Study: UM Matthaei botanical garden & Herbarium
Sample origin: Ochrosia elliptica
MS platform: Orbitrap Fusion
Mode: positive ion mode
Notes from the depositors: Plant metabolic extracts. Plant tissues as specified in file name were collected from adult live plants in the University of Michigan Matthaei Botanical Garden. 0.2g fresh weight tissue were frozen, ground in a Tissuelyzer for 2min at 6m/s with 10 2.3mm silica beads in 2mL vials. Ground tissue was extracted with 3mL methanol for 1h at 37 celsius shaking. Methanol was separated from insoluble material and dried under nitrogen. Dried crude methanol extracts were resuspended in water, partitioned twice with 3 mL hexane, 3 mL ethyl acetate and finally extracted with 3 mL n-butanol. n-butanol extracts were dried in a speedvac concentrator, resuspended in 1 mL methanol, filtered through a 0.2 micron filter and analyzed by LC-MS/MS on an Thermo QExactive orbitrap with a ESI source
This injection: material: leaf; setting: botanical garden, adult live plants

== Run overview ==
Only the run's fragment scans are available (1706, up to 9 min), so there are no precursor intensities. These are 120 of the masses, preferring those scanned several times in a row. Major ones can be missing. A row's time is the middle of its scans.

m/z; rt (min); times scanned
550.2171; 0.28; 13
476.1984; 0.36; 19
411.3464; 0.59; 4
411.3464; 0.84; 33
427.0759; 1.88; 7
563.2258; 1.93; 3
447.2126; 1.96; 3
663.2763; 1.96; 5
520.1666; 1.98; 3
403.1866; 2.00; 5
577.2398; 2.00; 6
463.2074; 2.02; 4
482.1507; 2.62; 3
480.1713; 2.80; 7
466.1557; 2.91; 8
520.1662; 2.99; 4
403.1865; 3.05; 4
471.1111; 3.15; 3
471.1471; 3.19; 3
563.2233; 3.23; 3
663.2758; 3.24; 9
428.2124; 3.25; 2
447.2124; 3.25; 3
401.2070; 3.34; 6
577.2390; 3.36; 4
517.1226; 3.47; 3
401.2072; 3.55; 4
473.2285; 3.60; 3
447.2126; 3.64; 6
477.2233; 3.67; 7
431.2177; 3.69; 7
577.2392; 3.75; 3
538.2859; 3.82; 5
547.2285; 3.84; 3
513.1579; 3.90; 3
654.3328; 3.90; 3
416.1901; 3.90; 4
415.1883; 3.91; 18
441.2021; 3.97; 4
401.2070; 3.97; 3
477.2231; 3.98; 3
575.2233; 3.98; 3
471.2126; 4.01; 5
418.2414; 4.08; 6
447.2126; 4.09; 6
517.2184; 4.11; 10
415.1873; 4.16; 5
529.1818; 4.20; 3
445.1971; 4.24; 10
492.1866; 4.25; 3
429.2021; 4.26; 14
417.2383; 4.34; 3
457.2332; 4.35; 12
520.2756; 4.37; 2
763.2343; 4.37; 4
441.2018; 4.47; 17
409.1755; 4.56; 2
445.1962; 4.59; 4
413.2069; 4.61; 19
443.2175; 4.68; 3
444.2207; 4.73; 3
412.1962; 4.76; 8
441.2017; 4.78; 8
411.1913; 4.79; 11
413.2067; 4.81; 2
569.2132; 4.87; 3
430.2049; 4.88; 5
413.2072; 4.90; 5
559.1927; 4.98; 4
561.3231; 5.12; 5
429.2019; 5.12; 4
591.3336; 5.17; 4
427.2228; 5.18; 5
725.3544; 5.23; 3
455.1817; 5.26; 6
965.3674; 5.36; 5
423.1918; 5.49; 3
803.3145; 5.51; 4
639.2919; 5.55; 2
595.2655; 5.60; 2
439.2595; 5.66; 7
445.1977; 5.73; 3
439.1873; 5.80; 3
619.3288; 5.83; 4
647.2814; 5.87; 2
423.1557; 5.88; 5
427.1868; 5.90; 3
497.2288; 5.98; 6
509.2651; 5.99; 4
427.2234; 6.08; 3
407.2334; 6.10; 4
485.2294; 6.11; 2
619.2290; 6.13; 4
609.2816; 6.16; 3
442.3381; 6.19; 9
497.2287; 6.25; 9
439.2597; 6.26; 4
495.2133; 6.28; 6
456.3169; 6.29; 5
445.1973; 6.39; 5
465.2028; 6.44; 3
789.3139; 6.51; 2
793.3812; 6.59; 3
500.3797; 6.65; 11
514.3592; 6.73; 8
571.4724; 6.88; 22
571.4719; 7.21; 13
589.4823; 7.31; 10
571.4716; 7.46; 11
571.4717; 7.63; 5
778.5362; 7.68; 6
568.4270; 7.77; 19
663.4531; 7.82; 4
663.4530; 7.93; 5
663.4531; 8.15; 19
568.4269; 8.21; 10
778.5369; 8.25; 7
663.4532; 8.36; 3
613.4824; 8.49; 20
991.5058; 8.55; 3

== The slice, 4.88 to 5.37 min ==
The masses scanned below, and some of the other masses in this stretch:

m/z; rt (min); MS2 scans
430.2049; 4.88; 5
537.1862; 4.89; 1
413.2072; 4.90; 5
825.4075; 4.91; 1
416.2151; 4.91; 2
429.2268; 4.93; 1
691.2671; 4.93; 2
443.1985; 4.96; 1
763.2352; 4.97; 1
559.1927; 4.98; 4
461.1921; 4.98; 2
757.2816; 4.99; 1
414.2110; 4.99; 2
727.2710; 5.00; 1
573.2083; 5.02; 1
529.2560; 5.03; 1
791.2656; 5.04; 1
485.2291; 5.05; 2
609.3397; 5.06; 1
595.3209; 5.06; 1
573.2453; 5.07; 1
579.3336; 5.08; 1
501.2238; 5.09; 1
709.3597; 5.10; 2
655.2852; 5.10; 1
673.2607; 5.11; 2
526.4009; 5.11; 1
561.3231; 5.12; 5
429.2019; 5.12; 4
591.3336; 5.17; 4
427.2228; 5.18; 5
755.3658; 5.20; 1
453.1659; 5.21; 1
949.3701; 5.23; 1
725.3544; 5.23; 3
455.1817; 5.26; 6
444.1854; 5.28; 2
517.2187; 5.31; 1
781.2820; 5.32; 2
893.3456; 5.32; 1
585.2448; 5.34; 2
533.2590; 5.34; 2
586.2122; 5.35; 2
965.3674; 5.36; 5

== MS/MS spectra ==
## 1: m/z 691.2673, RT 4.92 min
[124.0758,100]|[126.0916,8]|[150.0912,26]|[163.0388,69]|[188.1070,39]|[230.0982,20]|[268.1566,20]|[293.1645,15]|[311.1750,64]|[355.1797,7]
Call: Fragments with one fitting formula: 126.0916 C7H12NO+, 124.0758 C7H10NO+. Formula candidates: C28H43N4O16+, score 0.09. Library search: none.

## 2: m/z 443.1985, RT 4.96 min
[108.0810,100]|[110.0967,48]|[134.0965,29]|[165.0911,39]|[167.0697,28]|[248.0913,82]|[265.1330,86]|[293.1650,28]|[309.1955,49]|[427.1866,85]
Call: Fragments with one fitting formula: 134.0965 C9H12N+, 110.0967 C7H12N+, 108.0810 C7H10N+. No confident formula. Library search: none.

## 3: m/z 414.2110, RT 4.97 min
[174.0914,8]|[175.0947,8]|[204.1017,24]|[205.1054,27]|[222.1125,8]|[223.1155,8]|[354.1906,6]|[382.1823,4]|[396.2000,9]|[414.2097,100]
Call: Tentative composition C23H29N2O5+. The selected precursor is its M+1 isotope peak.

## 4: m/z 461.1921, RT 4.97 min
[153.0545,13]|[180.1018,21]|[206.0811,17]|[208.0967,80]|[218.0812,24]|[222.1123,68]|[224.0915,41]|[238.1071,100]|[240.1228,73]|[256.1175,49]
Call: Likely formula C23H28N2O8 ([M+H]+, ion C23H29N2O8+).
Assigned peaks: 153.0545 = C8H9O3+ | 180.1018 = C10H14NO2+ | 206.0811 = C11H12NO3+ | 208.0967 = C11H14NO3+ | 218.0812 = C12H12NO3+ | 222.1123 = C12H16NO3+ | 224.0915 = C11H14NO4+ | 238.1071 = C12H16NO4+ | 240.1228 = C12H18NO4+ | 256.1175 = C12H18NO5+

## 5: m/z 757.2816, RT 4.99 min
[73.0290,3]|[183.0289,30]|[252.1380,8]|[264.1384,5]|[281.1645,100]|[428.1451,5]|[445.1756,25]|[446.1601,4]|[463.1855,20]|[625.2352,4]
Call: Formula candidates: C37H45N2O15+, score 0.27. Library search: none.

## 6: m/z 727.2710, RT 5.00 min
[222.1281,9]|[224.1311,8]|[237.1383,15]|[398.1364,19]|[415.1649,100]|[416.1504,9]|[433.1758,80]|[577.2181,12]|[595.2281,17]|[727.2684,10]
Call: Tentative composition C36H43N2O14+.
Assigned peaks: 222.1281 = C16H16N+ | 237.1383 = C16H17N2+ | 398.1364 = C22H22O7+• | 415.1649 = C25H23N2O4+ | 416.1504 = C25H22NO5+ | 433.1758 = C25H25N2O5+ | 577.2181 = C31H33N2O9+ | 595.2281 = C31H35N2O10+ | 727.2684 = C36H43N2O14+ (precursor)

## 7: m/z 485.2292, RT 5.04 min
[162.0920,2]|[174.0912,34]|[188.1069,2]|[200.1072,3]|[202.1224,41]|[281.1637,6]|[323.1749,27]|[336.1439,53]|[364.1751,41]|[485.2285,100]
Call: Precursor loses C6H10O5 to 323.1749. Formula candidates: C26H33N2O7+, score 0.29. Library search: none.

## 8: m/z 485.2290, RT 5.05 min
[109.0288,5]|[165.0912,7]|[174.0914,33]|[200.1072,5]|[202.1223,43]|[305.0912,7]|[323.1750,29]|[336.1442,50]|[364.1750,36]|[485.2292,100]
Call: Precursor loses C6H10O5 to 323.1750. Fragments with one fitting formula: 109.0288 C6H5O2+. Formula candidates: C26H33N2O7+, score 0.49. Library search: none.

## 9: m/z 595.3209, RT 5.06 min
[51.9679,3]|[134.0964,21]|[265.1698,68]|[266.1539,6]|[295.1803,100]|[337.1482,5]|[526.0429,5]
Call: Fragments with one fitting formula: 134.0964 C9H12N+. Formula candidates: C30H47N2O10+, score 0.09. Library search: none.

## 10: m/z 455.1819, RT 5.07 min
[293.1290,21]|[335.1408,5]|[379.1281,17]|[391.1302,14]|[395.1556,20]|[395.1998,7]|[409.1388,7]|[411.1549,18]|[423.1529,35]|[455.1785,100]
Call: Precursor loses C2H6O to 409.1388, C6H10O5 to 293.1290. No confident formula. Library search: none.

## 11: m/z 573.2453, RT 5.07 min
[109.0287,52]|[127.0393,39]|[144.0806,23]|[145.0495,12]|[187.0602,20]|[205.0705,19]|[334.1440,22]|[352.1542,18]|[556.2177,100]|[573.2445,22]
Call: Precursor loses NH3 to 556.2177. Formula candidates: C29H37N2O10+, score 0.53. If right, neutral C29H33NO10, [M+NH4]+. Assuming C29H37N2O10+: fragments: 556.2177 C29H34NO10+, 352.1542 C21H22NO4+, 334.1440 C21H20NO3+, 205.0705 C8H13O6+, 187.0602 C8H11O5+, 145.0495 C6H9O4+, 144.0806 C10H10N+, 127.0393 C6H7O3+, 109.0287 C6H5O2+. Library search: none.

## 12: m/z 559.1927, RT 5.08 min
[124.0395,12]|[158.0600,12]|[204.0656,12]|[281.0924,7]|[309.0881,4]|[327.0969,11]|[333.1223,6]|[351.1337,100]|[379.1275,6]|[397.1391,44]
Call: Likely formula C27H30N2O11 ([M+H]+, ion C27H31N2O11+).
Candidates for C27H30N2O11 [M+H]+, with the chance of each: C=CC1C(OC2OC(CO)C(O)C(O)C2O)OC=C2C(=O)N3C(C(=O)O)CC4(C(=O)Nc5ccccc54)C3CC21 (0.46) | something else (0.54)
Assigned peaks: 124.0395 = C6H6NO2+ | 158.0600 = C10H8NO+ | 204.0656 = C11H10NO3+ | 281.0924 = C16H13N2O3+ | 309.0881 = C17H13N2O4+ | 327.0969 = C17H15N2O5+ | 333.1223 = C20H17N2O3+ | 351.1337 = C20H19N2O4+ | 379.1275 = C21H19N2O5+ | 397.1391 = C21H21N2O6+

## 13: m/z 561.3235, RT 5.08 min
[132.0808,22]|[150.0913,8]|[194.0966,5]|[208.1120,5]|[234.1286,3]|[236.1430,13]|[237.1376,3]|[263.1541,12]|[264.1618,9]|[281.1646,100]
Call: Tentative composition C36H41N4O2+.
Assigned peaks: 132.0808 = C9H10N+ | 150.0913 = C9H12NO+ | 194.0966 = C14H12N+ | 208.1120 = C15H14N+ | 236.1430 = C17H18N+ | 263.1541 = C18H19N2+ | 281.1646 = C18H21N2O+

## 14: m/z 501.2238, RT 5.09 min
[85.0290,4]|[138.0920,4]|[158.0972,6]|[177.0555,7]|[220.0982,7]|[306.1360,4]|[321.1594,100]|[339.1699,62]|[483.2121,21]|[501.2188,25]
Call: Likely formula C26H32N2O8 ([M+H]+, ion C26H33N2O8+).
Assigned peaks: 138.0920 = C8H12NO+ | 158.0972 = C11H12N+ | 177.0555 = C10H9O3+ | 321.1594 = C20H21N2O2+ | 339.1699 = C20H23N2O3+ | 483.2121 = C26H31N2O7+ loss of H2O | 501.2188 = C26H33N2O8+ (precursor)

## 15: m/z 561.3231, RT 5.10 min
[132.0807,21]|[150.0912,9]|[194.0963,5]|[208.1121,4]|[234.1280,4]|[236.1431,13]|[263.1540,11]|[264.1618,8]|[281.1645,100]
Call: Tentative composition C36H41N4O2+.
Assigned peaks: 132.0807 = C9H10N+ | 150.0912 = C9H12NO+ | 194.0963 = C14H12N+ | 234.1280 = C17H16N+ | 236.1431 = C17H18N+ | 263.1540 = C18H19N2+ | 281.1645 = C18H21N2O+

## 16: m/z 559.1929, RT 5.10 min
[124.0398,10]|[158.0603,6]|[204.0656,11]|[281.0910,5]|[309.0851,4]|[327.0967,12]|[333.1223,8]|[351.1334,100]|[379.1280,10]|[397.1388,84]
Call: Likely formula C27H30N2O11 ([M+H]+, ion C27H31N2O11+).
Candidates for C27H30N2O11 [M+H]+, with the chance of each: C=CC1C(OC2OC(CO)C(O)C(O)C2O)OC=C2C(=O)N3C(C(=O)O)CC4(C(=O)Nc5ccccc54)C3CC21 (0.46) | something else (0.54)
Assigned peaks: 124.0398 = C6H6NO2+ | 158.0603 = C10H8NO+ | 204.0656 = C11H10NO3+ | 281.0910 = C16H13N2O3+ | 327.0967 = C17H15N2O5+ | 333.1223 = C20H17N2O3+ | 351.1334 = C20H19N2O4+ | 379.1280 = C21H19N2O5+ | 397.1388 = C21H21N2O6+

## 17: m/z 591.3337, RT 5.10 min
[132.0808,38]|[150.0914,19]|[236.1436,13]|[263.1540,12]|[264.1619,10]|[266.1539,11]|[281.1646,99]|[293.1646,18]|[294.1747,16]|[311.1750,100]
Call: Tentative composition C37H43N4O3+.
Assigned peaks: 132.0808 = C9H10N+ | 150.0914 = C9H12NO+ | 236.1436 = C17H18N+ | 263.1540 = C18H19N2+ | 264.1619 = C18H20N2+• | 266.1539 = C18H20NO+ | 281.1646 = C18H21N2O+ | 293.1646 = C19H21N2O+ | 311.1750 = C19H23N2O2+

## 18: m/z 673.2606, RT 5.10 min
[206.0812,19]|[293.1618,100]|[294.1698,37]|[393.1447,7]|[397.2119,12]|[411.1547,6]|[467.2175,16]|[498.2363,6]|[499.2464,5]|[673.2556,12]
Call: Formula candidates: C33H41N2O13+, score 0.10. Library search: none.

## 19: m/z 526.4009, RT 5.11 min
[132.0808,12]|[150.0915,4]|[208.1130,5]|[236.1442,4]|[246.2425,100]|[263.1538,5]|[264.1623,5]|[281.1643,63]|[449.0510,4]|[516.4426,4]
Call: Fragments with one fitting formula: 132.0808 C9H10N+. Formula candidates: C32H52N3O3+, score 0.25. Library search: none.

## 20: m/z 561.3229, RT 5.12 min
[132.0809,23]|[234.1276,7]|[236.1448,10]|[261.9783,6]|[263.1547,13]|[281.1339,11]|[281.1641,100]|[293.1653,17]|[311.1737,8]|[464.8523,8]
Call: Tentative composition C36H41N4O2+.
Assigned peaks: 132.0809 = C9H10N+ | 234.1276 = C17H16N+ | 236.1448 = C17H18N+ | 263.1547 = C18H19N2+ | 281.1339 = C22H17+ | 281.1641 = C18H21N2O+ | 293.1653 = C19H21N2O+

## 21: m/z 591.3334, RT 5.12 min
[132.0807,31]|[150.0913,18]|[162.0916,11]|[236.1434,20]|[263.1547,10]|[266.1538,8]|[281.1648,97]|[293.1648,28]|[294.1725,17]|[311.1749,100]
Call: Likely formula C37H42N4O3 ([M+H]+, ion C37H43N4O3+).
Assigned peaks: 132.0807 = C9H10N+ | 150.0913 = C9H12NO+ | 162.0916 = C10H12NO+ | 236.1434 = C17H18N+ | 263.1547 = C18H19N2+ | 266.1538 = C18H20NO+ | 281.1648 = C18H21N2O+ | 293.1648 = C19H21N2O+ | 294.1725 = C19H22N2O+• | 311.1749 = C19H23N2O2+

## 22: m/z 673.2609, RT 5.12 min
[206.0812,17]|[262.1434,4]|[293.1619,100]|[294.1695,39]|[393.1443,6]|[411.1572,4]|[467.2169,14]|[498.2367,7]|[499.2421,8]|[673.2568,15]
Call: Formula candidates: C33H41N2O13+, score 0.08. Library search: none.

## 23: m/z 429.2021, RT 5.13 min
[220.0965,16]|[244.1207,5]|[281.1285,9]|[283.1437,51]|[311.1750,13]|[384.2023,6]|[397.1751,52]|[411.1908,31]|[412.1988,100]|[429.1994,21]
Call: Tentative composition C23H29N2O6+.
Assigned peaks: 220.0965 = C12H14NO3+ | 281.1285 = C17H17N2O2+ | 283.1437 = C17H19N2O2+ | 311.1750 = C19H23N2O2+ | 397.1751 = C22H25N2O5+ loss of CH4O | 411.1908 = C23H27N2O5+ loss of H2O | 412.1988 = C23H28N2O5+• | 429.1994 = C23H29N2O6+ (precursor)

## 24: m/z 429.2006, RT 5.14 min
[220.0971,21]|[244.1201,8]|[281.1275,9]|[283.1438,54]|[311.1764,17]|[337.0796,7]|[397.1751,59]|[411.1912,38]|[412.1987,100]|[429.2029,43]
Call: Tentative composition C23H29N2O6+.
Assigned peaks: 220.0971 = C12H14NO3+ | 281.1275 = C17H17N2O2+ | 283.1438 = C17H19N2O2+ | 311.1764 = C19H23N2O2+ | 397.1751 = C22H25N2O5+ loss of CH4O | 411.1912 = C23H27N2O5+ loss of H2O | 412.1987 = C23H28N2O5+• | 429.2029 = C23H29N2O6+ (precursor)

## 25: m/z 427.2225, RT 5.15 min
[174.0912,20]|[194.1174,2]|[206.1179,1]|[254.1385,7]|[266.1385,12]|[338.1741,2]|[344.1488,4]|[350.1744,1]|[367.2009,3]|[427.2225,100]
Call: Tentatively COC(=O)C1C(OC(C)=O)CCC2CN3CCc4c([nH]c5cc(OC)ccc45)C3CC21 or a related isomer (C24H30N2O5, [M+H]+).
Candidates for C24H30N2O5 [M+H]+, with the chance of each: COC(=O)C1C(OC(C)=O)CCC2CN3CCc4c([nH]c5cc(OC)ccc45)C3CC21 (0.28) | COC(=O)C1C(OC(C)=O)CCC2CN3CCc4c([nH]c5ccc(OC)cc45)C3CC21 (0.15) | something else (0.57)
Assigned peaks: 174.0912 = C11H12NO+ | 194.1174 = C11H16NO2+ | 206.1179 = C12H16NO2+ | 254.1385 = C13H20NO4+ | 266.1385 = C14H20NO4+ | 338.1741 = C21H24NO3+ loss of C3H7NO2 | 344.1488 = C19H22NO5+ loss of C5H9N | 350.1744 = C22H24NO3+ loss of C2H7NO2 | 367.2009 = C22H27N2O3+ loss of C2H4O2 | 427.2225 = C24H31N2O5+ (precursor)

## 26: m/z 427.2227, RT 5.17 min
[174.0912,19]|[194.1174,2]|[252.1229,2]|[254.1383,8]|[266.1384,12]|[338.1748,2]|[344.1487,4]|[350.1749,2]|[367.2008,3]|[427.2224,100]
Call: Tentatively COC(=O)C1C(OC(C)=O)CCC2CN3CCc4c([nH]c5cc(OC)ccc45)C3CC21 or a related isomer (C24H30N2O5, [M+H]+). Class: Corynanthean-type alkaloids.
Candidates for C24H30N2O5 [M+H]+, with the chance of each: COC(=O)C1C(OC(C)=O)CCC2CN3CCc4c([nH]c5cc(OC)ccc45)C3CC21 (0.28) | COC(=O)C1C(OC(C)=O)CCC2CN3CCc4c([nH]c5ccc(OC)cc45)C3CC21 (0.15) | something else (0.57)
Assigned peaks: 174.0912 = C11H12NO+ | 194.1174 = C11H16NO2+ | 252.1229 = C13H18NO4+ | 254.1383 = C13H20NO4+ | 266.1384 = C14H20NO4+ | 338.1748 = C21H24NO3+ loss of C3H7NO2 | 344.1487 = C19H22NO5+ loss of C5H9N | 350.1749 = C22H24NO3+ loss of C2H7NO2 | 367.2008 = C22H27N2O3+ loss of C2H4O2 | 427.2224 = C24H31N2O5+ (precursor)

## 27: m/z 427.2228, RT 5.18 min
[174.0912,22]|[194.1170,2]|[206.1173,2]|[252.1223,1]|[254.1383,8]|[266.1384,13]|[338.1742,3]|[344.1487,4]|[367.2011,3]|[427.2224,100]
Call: Tentatively COC(=O)C1C(OC(C)=O)CCC2CN3CCc4c([nH]c5cc(OC)ccc45)C3CC21 or a related isomer (C24H30N2O5, [M+H]+).
Candidates for C24H30N2O5 [M+H]+, with the chance of each: COC(=O)C1C(OC(C)=O)CCC2CN3CCc4c([nH]c5cc(OC)ccc45)C3CC21 (0.28) | COC(=O)C1C(OC(C)=O)CCC2CN3CCc4c([nH]c5ccc(OC)cc45)C3CC21 (0.15) | something else (0.57)
Assigned peaks: 174.0912 = C11H12NO+ | 194.1170 = C11H16NO2+ | 206.1173 = C12H16NO2+ | 252.1223 = C13H18NO4+ | 254.1383 = C13H20NO4+ | 266.1384 = C14H20NO4+ | 338.1742 = C21H24NO3+ loss of C3H7NO2 | 344.1487 = C19H22NO5+ loss of C5H9N | 367.2011 = C22H27N2O3+ loss of C2H4O2 | 427.2224 = C24H31N2O5+ (precursor)

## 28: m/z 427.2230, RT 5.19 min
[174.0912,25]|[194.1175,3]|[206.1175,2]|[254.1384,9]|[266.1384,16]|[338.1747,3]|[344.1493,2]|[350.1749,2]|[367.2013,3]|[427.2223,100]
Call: Tentatively COC(=O)C1C(OC(C)=O)CCC2CN3CCc4c([nH]c5cc(OC)ccc45)C3CC21 or a related isomer (C24H30N2O5, [M+H]+). Class: Corynanthean-type alkaloids.
Candidates for C24H30N2O5 [M+H]+, with the chance of each: COC(=O)C1C(OC(C)=O)CCC2CN3CCc4c([nH]c5cc(OC)ccc45)C3CC21 (0.28) | COC(=O)C1C(OC(C)=O)CCC2CN3CCc4c([nH]c5ccc(OC)cc45)C3CC21 (0.15) | something else (0.57)
Assigned peaks: 174.0912 = C11H12NO+ | 194.1175 = C11H16NO2+ | 206.1175 = C12H16NO2+ | 254.1384 = C13H20NO4+ | 266.1384 = C14H20NO4+ | 338.1747 = C21H24NO3+ loss of C3H7NO2 | 344.1493 = C19H22NO5+ loss of C5H9N | 350.1749 = C22H24NO3+ loss of C2H7NO2 | 367.2013 = C22H27N2O3+ loss of C2H4O2 | 427.2223 = C24H31N2O5+ (precursor)

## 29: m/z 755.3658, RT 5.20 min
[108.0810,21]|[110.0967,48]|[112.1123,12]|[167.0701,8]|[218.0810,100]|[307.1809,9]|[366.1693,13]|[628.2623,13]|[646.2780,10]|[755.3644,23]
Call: Fragments with one fitting formula: 112.1123 C7H14N+, 110.0967 C7H12N+, 108.0810 C7H10N+. Formula candidates: C42H51N4O9+, score 0.09. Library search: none.

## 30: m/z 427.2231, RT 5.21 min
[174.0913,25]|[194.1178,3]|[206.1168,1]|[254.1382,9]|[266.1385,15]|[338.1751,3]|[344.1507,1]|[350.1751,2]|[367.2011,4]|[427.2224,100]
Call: Tentatively COC(=O)C1C(OC(C)=O)CCC2CN3CCc4c([nH]c5cc(OC)ccc45)C3CC21 or a related isomer (C24H30N2O5, [M+H]+). Class: Corynanthean-type alkaloids.
Candidates for C24H30N2O5 [M+H]+, with the chance of each: COC(=O)C1C(OC(C)=O)CCC2CN3CCc4c([nH]c5cc(OC)ccc45)C3CC21 (0.28) | COC(=O)C1C(OC(C)=O)CCC2CN3CCc4c([nH]c5ccc(OC)cc45)C3CC21 (0.15) | something else (0.57)
Assigned peaks: 174.0913 = C11H12NO+ | 194.1178 = C11H16NO2+ | 206.1168 = C12H16NO2+ | 254.1382 = C13H20NO4+ | 266.1385 = C14H20NO4+ | 338.1751 = C21H24NO3+ loss of C3H7NO2 | 344.1507 = C19H22NO5+ loss of C5H9N | 350.1751 = C22H24NO3+ loss of C2H7NO2 | 367.2011 = C22H27N2O3+ loss of C2H4O2 | 427.2224 = C24H31N2O5+ (precursor)

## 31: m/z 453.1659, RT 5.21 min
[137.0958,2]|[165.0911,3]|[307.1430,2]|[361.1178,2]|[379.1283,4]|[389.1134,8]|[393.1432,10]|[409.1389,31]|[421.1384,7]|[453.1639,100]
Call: Formula candidates: C24H25N2O7+, score 0.44. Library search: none.

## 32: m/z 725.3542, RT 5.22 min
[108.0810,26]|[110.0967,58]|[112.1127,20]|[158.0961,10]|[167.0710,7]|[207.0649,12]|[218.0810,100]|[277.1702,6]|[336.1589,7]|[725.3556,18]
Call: Tentative composition C41H49N4O8+.
Assigned peaks: 108.0810 = C7H10N+ | 110.0967 = C7H12N+ | 112.1127 = C7H14N+ | 158.0961 = C11H12N+ | 167.0710 = C9H11O3+ | 207.0649 = C11H11O4+ | 218.0810 = C12H12NO3+ | 277.1702 = C19H21N2+ | 336.1589 = C21H22NO3+ | 725.3556 = C41H49N4O8+ (precursor)

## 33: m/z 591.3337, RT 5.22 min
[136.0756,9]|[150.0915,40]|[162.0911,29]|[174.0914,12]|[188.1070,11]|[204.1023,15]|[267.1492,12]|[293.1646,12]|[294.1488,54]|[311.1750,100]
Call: The ion is C37H43N4O3+.
Assigned peaks: 136.0756 = C8H10NO+ | 150.0915 = C9H12NO+ | 162.0911 = C10H12NO+ | 174.0914 = C11H12NO+ | 188.1070 = C12H14NO+ | 204.1023 = C12H14NO2+ | 267.1492 = C17H19N2O+ | 293.1646 = C19H21N2O+ | 294.1488 = C19H20NO2+ | 311.1750 = C19H23N2O2+

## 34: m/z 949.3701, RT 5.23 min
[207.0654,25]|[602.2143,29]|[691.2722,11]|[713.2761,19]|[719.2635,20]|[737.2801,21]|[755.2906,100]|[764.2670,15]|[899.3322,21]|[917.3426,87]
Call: Precursor loses CH4O to 917.3426. No confident formula. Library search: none.

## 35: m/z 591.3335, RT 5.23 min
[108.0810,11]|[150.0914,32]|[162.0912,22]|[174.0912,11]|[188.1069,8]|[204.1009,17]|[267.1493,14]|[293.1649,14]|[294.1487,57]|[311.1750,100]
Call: The ion is C37H43N4O3+.
Assigned peaks: 108.0810 = C7H10N+ | 150.0914 = C9H12NO+ | 162.0912 = C10H12NO+ | 174.0912 = C11H12NO+ | 188.1069 = C12H14NO+ | 204.1009 = C10H12N4O+• | 267.1493 = C17H19N2O+ | 293.1649 = C19H21N2O+ | 294.1487 = C19H20NO2+ | 311.1750 = C19H23N2O2+

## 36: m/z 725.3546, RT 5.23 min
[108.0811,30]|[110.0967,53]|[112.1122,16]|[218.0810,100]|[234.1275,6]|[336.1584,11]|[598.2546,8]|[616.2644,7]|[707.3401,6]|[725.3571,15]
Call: Tentative composition C41H49N4O8+.
Assigned peaks: 108.0811 = C7H10N+ | 110.0967 = C7H12N+ | 112.1122 = C7H14N+ | 218.0810 = C12H12NO3+ | 234.1275 = C17H16N+ | 598.2546 = C34H36N3O7+ | 616.2644 = C34H38N3O8+ | 725.3571 = C41H49N4O8+ (precursor)

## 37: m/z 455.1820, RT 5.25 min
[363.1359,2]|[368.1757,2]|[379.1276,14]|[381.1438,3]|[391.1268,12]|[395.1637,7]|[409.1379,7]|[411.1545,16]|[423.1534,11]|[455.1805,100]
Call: Likely formula C24H26N2O7 ([M+H]+, ion C24H27N2O7+).
Assigned peaks: 363.1359 = C21H19N2O4+ loss of C3H8O3 | 379.1276 = C21H19N2O5+ loss of C3H8O2 | 381.1438 = C21H21N2O5+ loss of C3H6O2 | 409.1379 = C22H21N2O6+ loss of C2H6O | 411.1545 = C22H23N2O6+ loss of C2H4O | 423.1534 = C23H23N2O6+ loss of CH4O | 455.1805 = C24H27N2O7+ (precursor)

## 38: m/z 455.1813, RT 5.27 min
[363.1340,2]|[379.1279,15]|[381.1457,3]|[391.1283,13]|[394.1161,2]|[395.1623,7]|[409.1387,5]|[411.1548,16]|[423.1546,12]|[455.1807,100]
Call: Likely formula C24H26N2O7 ([M+H]+, ion C24H27N2O7+).
Assigned peaks: 363.1340 = C21H19N2O4+ loss of C3H8O3 | 379.1279 = C21H19N2O5+ loss of C3H8O2 | 381.1457 = C21H21N2O5+ loss of C3H6O2 | 391.1283 = C22H19N2O5+ | 394.1161 = C21H18N2O6+• | 395.1623 = C22H23N2O5+ loss of C2H4O2 | 409.1387 = C22H21N2O6+ loss of C2H6O | 411.1548 = C22H23N2O6+ loss of C2H4O | 423.1546 = C23H23N2O6+ loss of CH4O | 455.1807 = C24H27N2O7+ (precursor)

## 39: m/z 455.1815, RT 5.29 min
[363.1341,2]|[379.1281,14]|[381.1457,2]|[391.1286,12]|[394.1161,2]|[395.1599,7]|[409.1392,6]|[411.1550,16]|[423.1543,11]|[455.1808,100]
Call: Likely formula C24H26N2O7 ([M+H]+, ion C24H27N2O7+).
Assigned peaks: 363.1341 = C21H19N2O4+ loss of C3H8O3 | 379.1281 = C21H19N2O5+ loss of C3H8O2 | 381.1457 = C21H21N2O5+ loss of C3H6O2 | 391.1286 = C22H19N2O5+ | 394.1161 = C21H18N2O6+• | 395.1599 = C22H23N2O5+ loss of C2H4O2 | 409.1392 = C22H21N2O6+ loss of C2H6O | 411.1550 = C22H23N2O6+ loss of C2H4O | 423.1543 = C23H23N2O6+ loss of CH4O | 455.1808 = C24H27N2O7+ (precursor)

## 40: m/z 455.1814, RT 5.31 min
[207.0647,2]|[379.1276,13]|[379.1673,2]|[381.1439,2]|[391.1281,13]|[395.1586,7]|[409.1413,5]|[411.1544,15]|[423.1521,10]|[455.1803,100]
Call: Likely formula C24H26N2O7 ([M+H]+, ion C24H27N2O7+).
Assigned peaks: 207.0647 = C11H11O4+ | 379.1276 = C21H19N2O5+ loss of C3H8O2 | 379.1673 = C22H23N2O4+ loss of C2H4O3 | 381.1439 = C21H21N2O5+ loss of C3H6O2 | 391.1281 = C22H19N2O5+ | 395.1586 = C22H23N2O5+ loss of C2H4O2 | 409.1413 = C22H21N2O6+ loss of C2H6O | 411.1544 = C22H23N2O6+ loss of C2H4O | 455.1803 = C24H27N2O7+ (precursor)

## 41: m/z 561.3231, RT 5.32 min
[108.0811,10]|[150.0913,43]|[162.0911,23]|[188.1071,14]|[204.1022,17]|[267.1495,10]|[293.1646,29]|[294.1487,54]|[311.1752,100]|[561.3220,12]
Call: Fragments with one fitting formula: 108.0811 C7H10N+. No confident formula. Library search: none.

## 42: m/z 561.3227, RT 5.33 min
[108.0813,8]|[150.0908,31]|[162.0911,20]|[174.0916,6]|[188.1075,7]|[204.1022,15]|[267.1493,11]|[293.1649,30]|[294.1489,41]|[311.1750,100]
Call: Fragments with one fitting formula: 108.0813 C7H10N+. No confident formula. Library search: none.

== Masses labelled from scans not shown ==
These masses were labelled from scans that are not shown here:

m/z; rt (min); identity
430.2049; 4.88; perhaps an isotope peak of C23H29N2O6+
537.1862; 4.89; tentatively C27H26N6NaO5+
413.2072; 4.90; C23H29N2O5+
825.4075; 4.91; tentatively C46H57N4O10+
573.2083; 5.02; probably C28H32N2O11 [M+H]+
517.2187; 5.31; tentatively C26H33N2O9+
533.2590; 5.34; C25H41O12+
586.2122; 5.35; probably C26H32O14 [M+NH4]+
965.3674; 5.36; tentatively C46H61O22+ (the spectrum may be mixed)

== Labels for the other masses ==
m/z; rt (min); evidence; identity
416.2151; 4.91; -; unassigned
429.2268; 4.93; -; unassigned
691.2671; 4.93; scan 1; unassigned
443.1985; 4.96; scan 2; unassigned
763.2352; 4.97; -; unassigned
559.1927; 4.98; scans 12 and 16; probably C27H30N2O11 [M+H]+
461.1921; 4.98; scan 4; probably C23H28N2O8 [M+H]+
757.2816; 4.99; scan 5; unassigned
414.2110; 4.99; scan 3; perhaps an isotope peak of C23H29N2O5+
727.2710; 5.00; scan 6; tentatively C36H43N2O14+
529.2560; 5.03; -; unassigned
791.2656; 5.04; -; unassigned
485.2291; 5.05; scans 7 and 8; unassigned
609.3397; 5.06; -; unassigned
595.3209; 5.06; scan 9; unassigned
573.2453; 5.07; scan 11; unassigned
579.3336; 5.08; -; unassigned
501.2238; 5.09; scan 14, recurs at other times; probably C26H32N2O8 [M+H]+ (perhaps background, or a peak's tail)
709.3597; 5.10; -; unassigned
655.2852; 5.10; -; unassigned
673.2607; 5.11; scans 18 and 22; unassigned
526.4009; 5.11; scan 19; unassigned
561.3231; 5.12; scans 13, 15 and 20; tentatively C36H41N4O2+
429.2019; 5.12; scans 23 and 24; tentatively C23H29N2O6+
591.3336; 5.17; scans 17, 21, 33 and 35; probably C37H42N4O3 [M+H]+
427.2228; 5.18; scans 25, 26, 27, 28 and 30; tentatively COC(=O)C1C(OC(C)=O)CCC2CN3CCc4c([nH]c5cc(OC)ccc45)C3CC21 or an isomer, C24H30N2O5 [M+H]+
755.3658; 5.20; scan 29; unassigned
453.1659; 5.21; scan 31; unassigned
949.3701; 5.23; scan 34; unassigned
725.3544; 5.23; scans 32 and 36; tentatively C41H49N4O8+
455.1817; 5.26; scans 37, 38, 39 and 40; probably C24H26N2O7 [M+H]+
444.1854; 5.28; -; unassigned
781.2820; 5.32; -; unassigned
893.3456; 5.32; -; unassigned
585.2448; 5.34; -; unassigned